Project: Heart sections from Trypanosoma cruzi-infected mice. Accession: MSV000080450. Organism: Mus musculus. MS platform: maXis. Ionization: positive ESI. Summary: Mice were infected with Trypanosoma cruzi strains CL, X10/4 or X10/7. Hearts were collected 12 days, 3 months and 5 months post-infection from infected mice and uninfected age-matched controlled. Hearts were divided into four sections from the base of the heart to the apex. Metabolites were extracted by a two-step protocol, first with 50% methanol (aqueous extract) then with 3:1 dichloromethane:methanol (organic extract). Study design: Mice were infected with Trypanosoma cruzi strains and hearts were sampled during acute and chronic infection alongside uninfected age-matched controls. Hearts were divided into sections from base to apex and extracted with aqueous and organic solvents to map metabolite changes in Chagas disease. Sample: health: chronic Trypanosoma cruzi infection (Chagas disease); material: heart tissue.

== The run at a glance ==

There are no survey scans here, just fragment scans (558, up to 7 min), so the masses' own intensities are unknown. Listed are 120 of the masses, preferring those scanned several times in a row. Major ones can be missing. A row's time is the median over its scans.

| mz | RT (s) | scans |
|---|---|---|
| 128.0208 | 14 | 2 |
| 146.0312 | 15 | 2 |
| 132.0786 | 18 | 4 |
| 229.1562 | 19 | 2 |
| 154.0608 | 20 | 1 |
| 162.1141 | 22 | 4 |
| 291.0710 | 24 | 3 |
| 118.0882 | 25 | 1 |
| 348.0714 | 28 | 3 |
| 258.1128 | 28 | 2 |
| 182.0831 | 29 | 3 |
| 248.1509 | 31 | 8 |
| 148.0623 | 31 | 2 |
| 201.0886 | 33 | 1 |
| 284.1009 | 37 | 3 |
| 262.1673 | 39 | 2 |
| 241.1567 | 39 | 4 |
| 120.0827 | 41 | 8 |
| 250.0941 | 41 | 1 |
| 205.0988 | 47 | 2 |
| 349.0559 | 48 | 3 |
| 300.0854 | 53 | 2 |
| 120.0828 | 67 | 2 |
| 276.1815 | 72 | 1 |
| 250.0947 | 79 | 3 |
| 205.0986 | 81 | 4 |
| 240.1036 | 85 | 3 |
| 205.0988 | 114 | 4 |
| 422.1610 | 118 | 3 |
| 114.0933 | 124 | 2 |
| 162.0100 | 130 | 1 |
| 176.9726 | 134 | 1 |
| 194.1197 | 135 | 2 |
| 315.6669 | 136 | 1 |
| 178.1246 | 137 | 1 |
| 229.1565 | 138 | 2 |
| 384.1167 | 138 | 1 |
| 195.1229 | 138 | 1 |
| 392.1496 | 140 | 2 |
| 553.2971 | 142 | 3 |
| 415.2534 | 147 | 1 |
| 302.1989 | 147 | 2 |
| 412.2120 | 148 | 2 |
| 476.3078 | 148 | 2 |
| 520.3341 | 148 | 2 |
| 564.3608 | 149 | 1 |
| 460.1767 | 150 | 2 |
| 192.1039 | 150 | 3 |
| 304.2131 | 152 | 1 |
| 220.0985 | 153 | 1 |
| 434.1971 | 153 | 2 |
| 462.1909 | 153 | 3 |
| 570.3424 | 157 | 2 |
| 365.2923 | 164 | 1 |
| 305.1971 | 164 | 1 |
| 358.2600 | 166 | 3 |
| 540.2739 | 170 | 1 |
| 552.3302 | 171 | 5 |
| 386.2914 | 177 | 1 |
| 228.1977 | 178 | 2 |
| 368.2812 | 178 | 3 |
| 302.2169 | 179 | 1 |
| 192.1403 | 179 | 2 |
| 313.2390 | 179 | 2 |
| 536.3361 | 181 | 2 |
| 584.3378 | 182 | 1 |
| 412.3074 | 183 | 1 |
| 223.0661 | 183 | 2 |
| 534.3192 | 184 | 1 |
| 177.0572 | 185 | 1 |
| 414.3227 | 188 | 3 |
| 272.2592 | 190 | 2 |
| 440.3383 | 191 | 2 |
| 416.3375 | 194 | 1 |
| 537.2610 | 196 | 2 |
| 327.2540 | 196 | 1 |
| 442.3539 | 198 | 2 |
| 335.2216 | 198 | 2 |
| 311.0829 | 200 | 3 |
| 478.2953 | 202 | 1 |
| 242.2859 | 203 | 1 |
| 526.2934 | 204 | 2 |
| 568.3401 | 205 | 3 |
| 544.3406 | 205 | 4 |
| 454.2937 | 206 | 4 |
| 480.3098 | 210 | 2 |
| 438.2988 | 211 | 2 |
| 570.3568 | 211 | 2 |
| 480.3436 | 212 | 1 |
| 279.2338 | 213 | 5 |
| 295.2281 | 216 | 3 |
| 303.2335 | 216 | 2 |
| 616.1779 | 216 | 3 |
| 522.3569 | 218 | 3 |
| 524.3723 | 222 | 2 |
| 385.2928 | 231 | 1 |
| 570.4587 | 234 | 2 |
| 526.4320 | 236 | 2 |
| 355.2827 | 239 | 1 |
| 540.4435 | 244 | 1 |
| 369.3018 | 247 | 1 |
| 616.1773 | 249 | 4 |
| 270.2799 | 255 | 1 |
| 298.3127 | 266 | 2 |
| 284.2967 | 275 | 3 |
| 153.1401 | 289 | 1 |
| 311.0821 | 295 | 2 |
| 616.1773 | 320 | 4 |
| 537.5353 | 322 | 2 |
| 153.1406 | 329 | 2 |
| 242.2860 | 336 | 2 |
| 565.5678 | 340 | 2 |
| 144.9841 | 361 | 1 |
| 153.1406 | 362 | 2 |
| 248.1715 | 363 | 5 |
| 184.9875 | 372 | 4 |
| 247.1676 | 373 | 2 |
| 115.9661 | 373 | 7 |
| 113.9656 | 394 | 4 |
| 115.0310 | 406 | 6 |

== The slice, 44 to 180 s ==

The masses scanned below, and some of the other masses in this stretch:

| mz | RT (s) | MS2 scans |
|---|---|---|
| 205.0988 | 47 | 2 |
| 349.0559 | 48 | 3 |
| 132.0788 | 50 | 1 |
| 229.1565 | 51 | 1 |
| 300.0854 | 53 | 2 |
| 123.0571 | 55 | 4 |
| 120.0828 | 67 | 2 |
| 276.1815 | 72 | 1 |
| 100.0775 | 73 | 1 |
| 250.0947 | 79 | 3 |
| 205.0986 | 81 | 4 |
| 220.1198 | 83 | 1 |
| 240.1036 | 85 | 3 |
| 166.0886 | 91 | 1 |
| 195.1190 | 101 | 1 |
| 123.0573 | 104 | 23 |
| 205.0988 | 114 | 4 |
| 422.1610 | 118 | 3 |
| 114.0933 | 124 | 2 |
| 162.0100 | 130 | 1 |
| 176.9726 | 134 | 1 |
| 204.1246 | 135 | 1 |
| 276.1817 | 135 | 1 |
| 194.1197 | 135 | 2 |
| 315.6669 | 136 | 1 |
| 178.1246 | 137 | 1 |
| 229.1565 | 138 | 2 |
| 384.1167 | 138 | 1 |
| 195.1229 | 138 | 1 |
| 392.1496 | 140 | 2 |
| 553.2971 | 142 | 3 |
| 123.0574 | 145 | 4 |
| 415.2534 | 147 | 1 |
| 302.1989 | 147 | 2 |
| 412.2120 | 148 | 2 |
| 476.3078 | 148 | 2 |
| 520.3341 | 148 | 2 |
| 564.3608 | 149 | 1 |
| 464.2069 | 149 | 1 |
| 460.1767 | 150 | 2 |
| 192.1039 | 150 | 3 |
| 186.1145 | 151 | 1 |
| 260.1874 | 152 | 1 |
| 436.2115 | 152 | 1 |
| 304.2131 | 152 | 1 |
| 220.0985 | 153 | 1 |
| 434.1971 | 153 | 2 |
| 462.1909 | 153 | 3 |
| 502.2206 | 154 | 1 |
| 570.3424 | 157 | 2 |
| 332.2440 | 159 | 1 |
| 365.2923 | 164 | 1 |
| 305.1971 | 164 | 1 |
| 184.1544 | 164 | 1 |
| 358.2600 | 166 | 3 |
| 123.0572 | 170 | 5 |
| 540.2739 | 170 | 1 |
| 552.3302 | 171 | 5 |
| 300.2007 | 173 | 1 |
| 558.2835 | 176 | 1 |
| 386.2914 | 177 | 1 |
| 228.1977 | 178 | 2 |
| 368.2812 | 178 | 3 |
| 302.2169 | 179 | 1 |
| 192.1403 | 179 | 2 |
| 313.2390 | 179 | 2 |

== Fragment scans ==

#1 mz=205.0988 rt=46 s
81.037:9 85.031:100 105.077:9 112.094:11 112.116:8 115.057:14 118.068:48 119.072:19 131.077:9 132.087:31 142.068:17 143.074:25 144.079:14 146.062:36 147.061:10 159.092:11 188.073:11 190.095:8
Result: Ion C11H13N2O2+, likely [M+H]+ of C11H12N2O2; structure open. Much of the strong signal is not assigned to this ion.

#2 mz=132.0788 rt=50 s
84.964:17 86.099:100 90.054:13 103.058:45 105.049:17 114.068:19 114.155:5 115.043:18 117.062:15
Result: Precursor loses H2O to 114.068.

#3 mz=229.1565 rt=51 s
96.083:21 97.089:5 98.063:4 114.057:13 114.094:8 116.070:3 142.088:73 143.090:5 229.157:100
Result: Tentative composition C11H21N2O3+. A better scan would help confirm this. Much of the strong signal is not assigned to this ion.

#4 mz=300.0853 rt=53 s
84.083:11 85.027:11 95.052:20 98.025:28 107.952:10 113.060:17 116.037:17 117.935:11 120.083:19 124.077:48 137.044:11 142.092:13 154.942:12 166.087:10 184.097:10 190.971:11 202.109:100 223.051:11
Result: Ion C9H19NO8P+, likely [M+H]+ of C9H18NO8P; structure open.
Peak assignments:
  85.027 = C4H5O2+
  98.025 = C4H4NO2+
  113.060 = C6H9O2+
  124.077 = C7H10NO+
  137.044 = C4H9O5+
  202.109 = C9H16NO4+ (H3PO4 lost)
Ranked candidates for C9H18NO8P [M+H]+:
  Phosphopantothenic acid, CC(C)(COP(=O)(O)O)C(O)C(=O)NCCC(=O)O (46%)
  CC(C)(CO)C(O)C(=O)NCCC(=O)OP(=O)(O)O (5%)
  CC(C)(CO)C(OP(=O)(O)O)C(=O)NCCC(=O)O (4%)
  something else (45%)

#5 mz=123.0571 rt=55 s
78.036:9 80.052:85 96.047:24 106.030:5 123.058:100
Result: Precursor loses HCN to 96.047, HNCO to 80.052, CH3NO to 78.036.

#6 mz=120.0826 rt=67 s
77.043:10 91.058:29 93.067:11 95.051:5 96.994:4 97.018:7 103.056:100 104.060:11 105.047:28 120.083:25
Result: Precursor loses NH3 to 103.056.

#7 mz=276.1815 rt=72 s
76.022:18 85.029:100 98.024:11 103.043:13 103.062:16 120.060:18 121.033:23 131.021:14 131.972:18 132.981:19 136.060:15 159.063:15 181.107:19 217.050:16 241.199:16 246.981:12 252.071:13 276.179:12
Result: Ion C13H26NO5+, likely [M+H]+ of C13H25NO5; structure open. A better scan would help confirm this.
Peak assignments:
  85.029 = C4H5O2+
  98.024 = C4H4NO2+
  136.060 = C4H10NO4+
  181.107 = C7H17O5+ (C6H9N lost)
  276.179 = C13H26NO5+ (precursor)

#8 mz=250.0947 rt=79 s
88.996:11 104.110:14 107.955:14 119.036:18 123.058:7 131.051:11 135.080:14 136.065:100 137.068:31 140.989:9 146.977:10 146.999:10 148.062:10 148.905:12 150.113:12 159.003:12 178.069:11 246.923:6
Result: The ion is C10H12N5O3+. A better scan would help confirm this. Much of the strong signal is not assigned to this ion.

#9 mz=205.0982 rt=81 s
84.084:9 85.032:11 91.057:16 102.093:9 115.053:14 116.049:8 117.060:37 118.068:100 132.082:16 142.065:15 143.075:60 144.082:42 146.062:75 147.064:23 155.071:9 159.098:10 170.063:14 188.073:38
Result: The ion is C11H13N2O2+. A better scan would help confirm this. Much of the strong signal is not assigned to this ion.

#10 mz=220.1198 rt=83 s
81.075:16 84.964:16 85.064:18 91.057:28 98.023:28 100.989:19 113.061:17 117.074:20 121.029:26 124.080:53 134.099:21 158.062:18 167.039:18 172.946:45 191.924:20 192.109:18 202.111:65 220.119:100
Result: Tentative composition C9H18NO5+. A better scan would help confirm this. Much of the strong signal is not assigned to this ion.

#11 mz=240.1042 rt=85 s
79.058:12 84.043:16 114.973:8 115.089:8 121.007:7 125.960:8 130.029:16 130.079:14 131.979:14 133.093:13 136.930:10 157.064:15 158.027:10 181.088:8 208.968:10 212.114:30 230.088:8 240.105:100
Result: Tentative composition C15H14NO2+. A better scan would help confirm this.

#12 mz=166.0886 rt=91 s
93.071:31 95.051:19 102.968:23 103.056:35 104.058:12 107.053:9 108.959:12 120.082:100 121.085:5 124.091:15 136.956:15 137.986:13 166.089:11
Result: Precursor loses CH2O2 to 120.082. Low-mass fragments fit 95.051 C6H7O+, 93.071 C7H9+.

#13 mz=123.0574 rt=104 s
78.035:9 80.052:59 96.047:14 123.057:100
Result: Precursor loses HCN to 96.047, HNCO to 80.052, CH3NO to 78.035.

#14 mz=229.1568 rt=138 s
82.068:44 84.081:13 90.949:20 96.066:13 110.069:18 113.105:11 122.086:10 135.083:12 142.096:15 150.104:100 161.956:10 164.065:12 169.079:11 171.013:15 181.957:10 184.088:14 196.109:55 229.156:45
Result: Tentative composition C11H21N2O3+. A better scan would help confirm this.

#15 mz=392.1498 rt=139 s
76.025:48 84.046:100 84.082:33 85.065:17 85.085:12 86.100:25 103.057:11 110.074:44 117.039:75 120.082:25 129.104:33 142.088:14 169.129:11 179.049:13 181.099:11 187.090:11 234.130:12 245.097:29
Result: Tentative composition C19H26N3O2S2+. A better scan would help confirm this.
Peak assignments:
  84.082 = C5H10N+
  85.065 = C5H9O+
  103.057 = C5H11S+
  117.039 = C5H9OS+
  120.082 = C8H10N+
  129.104 = C6H13N2O+
  179.049 = C13H7O+
  187.090 = C8H15N2OS+

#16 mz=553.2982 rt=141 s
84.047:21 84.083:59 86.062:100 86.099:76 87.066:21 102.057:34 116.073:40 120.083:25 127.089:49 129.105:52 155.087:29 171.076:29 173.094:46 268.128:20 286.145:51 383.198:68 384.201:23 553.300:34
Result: Low-mass fragments fit 155.087 C12H11+, 86.062 C4H8NO+, 84.083 C5H10N+. Often a marker: 84.083 (lysine or pipecolate immonium); isomers are possible.

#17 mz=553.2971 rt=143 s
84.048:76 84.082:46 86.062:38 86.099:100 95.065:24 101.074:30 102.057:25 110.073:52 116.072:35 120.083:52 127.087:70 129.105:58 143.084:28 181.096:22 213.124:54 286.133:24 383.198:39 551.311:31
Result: Low-mass fragments fit 116.072 C5H10NO2+, 102.057 C4H8NO2+, 84.082 C5H10N+. Often a marker: 84.082 (lysine or pipecolate immonium); isomers are possible.

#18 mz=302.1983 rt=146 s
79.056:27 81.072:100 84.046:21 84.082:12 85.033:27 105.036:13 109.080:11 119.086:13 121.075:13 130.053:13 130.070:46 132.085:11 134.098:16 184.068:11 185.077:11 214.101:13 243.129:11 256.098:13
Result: The ion is C15H28NO5+. A better scan would help confirm this. Much of the strong signal is not assigned to this ion.

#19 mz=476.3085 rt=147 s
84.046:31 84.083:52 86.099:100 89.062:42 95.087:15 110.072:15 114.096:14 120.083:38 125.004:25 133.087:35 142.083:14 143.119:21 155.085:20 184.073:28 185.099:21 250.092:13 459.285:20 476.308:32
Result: Tentative composition C20H46NO11+. A better scan would help confirm this. Much of the strong signal is not assigned to this ion.

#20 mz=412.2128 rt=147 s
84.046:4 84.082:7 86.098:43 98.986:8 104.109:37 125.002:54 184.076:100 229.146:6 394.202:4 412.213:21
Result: Tentatively the lipid LPC 9:1;O (C17H34NO8P, [M+H]+).
Peak assignments:
  84.046 = C4H6NO+
  84.082 = C5H10N+
  104.109 = C5H14NO+
  125.002 = C2H6O4P+
  184.076 = C12H10NO+
  394.202 = C17H33NO7P+ (H2O lost)
  412.213 = C17H35NO8P+ (precursor)

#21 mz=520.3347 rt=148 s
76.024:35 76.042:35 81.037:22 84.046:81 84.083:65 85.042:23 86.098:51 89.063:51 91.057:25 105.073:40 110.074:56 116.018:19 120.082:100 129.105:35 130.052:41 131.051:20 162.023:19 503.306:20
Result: Tentative composition C22H50NO12+. A better scan would help confirm this. Much of the strong signal is not assigned to this ion.

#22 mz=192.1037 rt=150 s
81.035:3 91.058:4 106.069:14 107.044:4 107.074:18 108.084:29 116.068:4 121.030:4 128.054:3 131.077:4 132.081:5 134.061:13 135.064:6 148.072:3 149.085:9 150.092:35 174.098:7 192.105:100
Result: Precursor loses C2H2O to 150.092. Low-mass fragments fit 81.035 C5H5O+.

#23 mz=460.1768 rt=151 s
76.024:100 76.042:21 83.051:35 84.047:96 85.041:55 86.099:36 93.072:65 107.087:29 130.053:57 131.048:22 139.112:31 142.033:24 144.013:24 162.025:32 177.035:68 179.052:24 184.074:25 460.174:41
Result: Tentative composition C19H30N3O8S+.
Peak assignments:
  85.041 = C3H5N2O+
  107.087 = C8H11+
  139.112 = C9H15O+
  142.033 = C6H8NOS+
  179.052 = C10H11OS+
  460.174 = C19H30N3O8S+ (precursor)
Ranked candidates for C19H29N3O8S [M+H]+:
  CCC=CC=CC(CC(=O)O)SCC(NC(=O)CCC(N)C(=O)O)C(=O)NCC(=O)O (in silico) (10%)
  something else (90%)

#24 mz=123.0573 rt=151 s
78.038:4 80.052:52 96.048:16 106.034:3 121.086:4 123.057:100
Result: Precursor loses HCN to 96.048, HNCO to 80.052.

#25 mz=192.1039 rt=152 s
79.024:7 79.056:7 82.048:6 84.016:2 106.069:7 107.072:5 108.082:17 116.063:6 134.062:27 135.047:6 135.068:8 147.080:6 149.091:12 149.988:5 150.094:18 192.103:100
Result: The ion is C11H14NO2+. A better scan would help confirm this.

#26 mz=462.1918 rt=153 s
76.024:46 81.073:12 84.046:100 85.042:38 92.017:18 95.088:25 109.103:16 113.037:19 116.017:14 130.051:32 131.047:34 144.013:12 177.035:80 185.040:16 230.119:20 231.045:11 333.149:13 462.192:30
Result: Ion C19H32N3O8S+, likely [M+H]+ of C19H31N3O8S; structure open. Likely class: Carboxylic acids and derivatives.
Peak assignments:
  92.017 = C2H6NOS+
  109.103 = C8H13+
  116.017 = C4H6NOS+
  130.051 = C5H8NO3+
  131.047 = C4H7N2O3+
  230.119 = C14H16NO2+
  333.149 = C14H25N2O5S+
Ranked candidates for C19H31N3O8S [M+H]+:
  CCCCCC1OC(=O)CC1SCC(NC(=O)CCC(N)C(=O)O)C(=O)NCC(=O)O (in silico) (8%)
  CCCCC=CC(CC(=O)O)SCC(NC(=O)CCC(N)C(=O)O)C(=O)NCC(=O)O (in silico) (3%)
  something else (89%)

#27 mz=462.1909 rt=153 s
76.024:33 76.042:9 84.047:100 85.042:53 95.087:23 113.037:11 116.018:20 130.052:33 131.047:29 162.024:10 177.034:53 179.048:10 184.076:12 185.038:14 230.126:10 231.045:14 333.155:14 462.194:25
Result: Ion C19H32N3O8S+, likely [M+H]+ of C19H31N3O8S; structure open.

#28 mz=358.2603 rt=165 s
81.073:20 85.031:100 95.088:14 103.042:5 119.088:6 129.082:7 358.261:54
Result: Tentative composition C19H36NO5+. A better scan would help confirm this. Much of the strong signal is not assigned to this ion.

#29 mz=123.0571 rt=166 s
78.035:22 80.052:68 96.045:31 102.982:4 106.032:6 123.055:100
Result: Precursor loses HNCO to 80.052, CH3NO to 78.035.

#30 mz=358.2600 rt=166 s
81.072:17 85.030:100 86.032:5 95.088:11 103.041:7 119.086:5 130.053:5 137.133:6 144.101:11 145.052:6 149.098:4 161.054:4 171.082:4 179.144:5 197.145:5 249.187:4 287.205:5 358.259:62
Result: Tentative composition C19H36NO5+. A better scan would help confirm this. Much of the strong signal is not assigned to this ion.

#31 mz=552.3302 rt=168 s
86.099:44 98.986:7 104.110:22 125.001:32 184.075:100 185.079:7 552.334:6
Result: Tentatively the lipid PC 18:1;O (C26H50NO9P, [M+H]+).
Peak assignments:
  98.986 = H4O4P+
  125.001 = C2H6O4P+
  552.334 = C26H51NO9P+ (precursor)

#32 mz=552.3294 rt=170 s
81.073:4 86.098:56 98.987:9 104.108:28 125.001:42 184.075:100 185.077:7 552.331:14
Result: Tentatively the lipid PC 18:1;O (C26H50NO9P, [M+H]+).
Peak assignments:
  104.108 = C5H14NO+
  125.001 = C2H6O4P+
  552.331 = C26H51NO9P+ (precursor)

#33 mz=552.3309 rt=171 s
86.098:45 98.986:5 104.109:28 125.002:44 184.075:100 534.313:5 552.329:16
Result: Tentatively the lipid PC 18:1;O (C26H50NO9P, [M+H]+).
Peak assignments:
  86.098 = C5H12N+
  98.986 = H4O4P+
  552.329 = C26H51NO9P+ (precursor)

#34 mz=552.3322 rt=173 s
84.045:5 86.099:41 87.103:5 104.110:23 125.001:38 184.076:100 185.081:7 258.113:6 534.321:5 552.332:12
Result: Tentatively the lipid PC 18:1;O (C26H50NO9P, [M+H]+).
Peak assignments:
  84.045 = C4H6NO+
  125.001 = C2H6O4P+
  184.076 = C12H10NO+
  534.321 = C26H49NO8P+ (H2O lost)
  552.332 = C26H51NO9P+ (precursor)

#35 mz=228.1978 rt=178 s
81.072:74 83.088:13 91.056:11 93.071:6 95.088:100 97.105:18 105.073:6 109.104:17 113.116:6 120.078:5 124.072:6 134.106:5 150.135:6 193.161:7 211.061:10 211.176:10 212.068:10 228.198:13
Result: The ion is C13H26NO2+. A better scan would help confirm this. Much of the strong signal is not assigned to this ion.

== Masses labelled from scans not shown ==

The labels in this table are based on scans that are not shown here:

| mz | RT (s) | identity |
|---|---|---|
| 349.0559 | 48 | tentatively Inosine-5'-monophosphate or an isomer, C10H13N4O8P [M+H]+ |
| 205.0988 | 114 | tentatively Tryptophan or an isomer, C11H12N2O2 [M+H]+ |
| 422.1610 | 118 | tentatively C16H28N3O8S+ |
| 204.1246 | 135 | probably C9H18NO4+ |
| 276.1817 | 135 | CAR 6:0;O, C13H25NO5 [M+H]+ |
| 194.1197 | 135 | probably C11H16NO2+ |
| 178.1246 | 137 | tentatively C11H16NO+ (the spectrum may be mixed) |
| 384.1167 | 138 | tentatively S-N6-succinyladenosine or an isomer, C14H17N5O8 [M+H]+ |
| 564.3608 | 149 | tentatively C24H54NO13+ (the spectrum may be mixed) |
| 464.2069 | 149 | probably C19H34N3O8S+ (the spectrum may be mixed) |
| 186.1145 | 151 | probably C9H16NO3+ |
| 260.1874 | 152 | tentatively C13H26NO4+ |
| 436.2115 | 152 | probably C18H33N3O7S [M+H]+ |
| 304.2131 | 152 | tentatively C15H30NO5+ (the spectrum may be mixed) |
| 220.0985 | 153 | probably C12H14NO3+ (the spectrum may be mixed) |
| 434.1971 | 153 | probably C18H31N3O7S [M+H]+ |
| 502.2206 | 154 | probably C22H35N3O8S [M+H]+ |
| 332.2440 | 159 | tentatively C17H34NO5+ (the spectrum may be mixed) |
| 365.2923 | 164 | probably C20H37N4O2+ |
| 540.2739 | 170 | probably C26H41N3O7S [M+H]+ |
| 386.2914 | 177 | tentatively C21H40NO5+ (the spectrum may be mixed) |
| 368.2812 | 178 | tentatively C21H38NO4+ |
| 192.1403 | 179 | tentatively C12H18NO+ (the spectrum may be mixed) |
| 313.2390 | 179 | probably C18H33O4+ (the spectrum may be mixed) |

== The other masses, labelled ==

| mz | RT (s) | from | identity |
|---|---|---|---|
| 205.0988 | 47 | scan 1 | probably C11H12N2O2 [M+H]+ (the spectrum may be mixed) |
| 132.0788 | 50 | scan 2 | not assigned |
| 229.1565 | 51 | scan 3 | tentatively C11H21N2O3+ (the spectrum may be mixed) |
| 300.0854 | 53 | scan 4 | probably C9H18NO8P [M+H]+ |
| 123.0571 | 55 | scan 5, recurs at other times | not assigned (perhaps background, or a peak's tail) |
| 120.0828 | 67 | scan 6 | not assigned |
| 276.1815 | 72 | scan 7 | probably C13H25NO5 [M+H]+ |
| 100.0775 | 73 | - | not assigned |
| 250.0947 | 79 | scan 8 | probably C10H12N5O3+ (the spectrum may be mixed) |
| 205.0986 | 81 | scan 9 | probably C11H13N2O2+ (the spectrum may be mixed) |
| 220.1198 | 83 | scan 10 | tentatively C9H18NO5+ (the spectrum may be mixed) |
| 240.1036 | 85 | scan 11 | tentatively C15H14NO2+ |
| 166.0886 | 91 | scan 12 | not assigned |
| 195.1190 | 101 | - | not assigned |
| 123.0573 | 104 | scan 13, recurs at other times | not assigned (perhaps background, or a peak's tail) |
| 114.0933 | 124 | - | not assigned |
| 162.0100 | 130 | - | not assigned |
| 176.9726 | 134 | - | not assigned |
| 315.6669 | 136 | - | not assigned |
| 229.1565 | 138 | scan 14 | tentatively C11H21N2O3+ |
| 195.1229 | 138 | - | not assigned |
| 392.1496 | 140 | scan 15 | tentatively C19H26N3O2S2+ |
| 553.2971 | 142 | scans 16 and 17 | not assigned |
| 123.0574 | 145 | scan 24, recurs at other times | not assigned (perhaps background, or a peak's tail) |
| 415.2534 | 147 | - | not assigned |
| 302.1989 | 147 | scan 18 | probably C15H28NO5+ (the spectrum may be mixed) |
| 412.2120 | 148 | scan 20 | tentatively LPC 9:1;O, C17H34NO8P [M+H]+ |
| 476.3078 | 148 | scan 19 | tentatively C20H46NO11+ (the spectrum may be mixed) |
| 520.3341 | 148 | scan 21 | tentatively C22H50NO12+ (the spectrum may be mixed) |
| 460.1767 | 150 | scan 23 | tentatively C19H30N3O8S+ |
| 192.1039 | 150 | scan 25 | probably C11H14NO2+ |
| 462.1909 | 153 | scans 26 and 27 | probably C19H31N3O8S [M+H]+ |
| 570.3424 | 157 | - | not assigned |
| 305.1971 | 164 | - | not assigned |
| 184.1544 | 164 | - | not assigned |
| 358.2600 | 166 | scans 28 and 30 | tentatively C19H36NO5+ (the spectrum may be mixed) |
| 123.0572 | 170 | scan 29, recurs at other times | not assigned (perhaps background, or a peak's tail) |
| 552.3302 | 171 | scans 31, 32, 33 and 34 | tentatively PC 18:1;O, C26H50NO9P [M+H]+ |
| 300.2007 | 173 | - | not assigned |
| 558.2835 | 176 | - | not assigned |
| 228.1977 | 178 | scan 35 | probably C13H26NO2+ (the spectrum may be mixed) |
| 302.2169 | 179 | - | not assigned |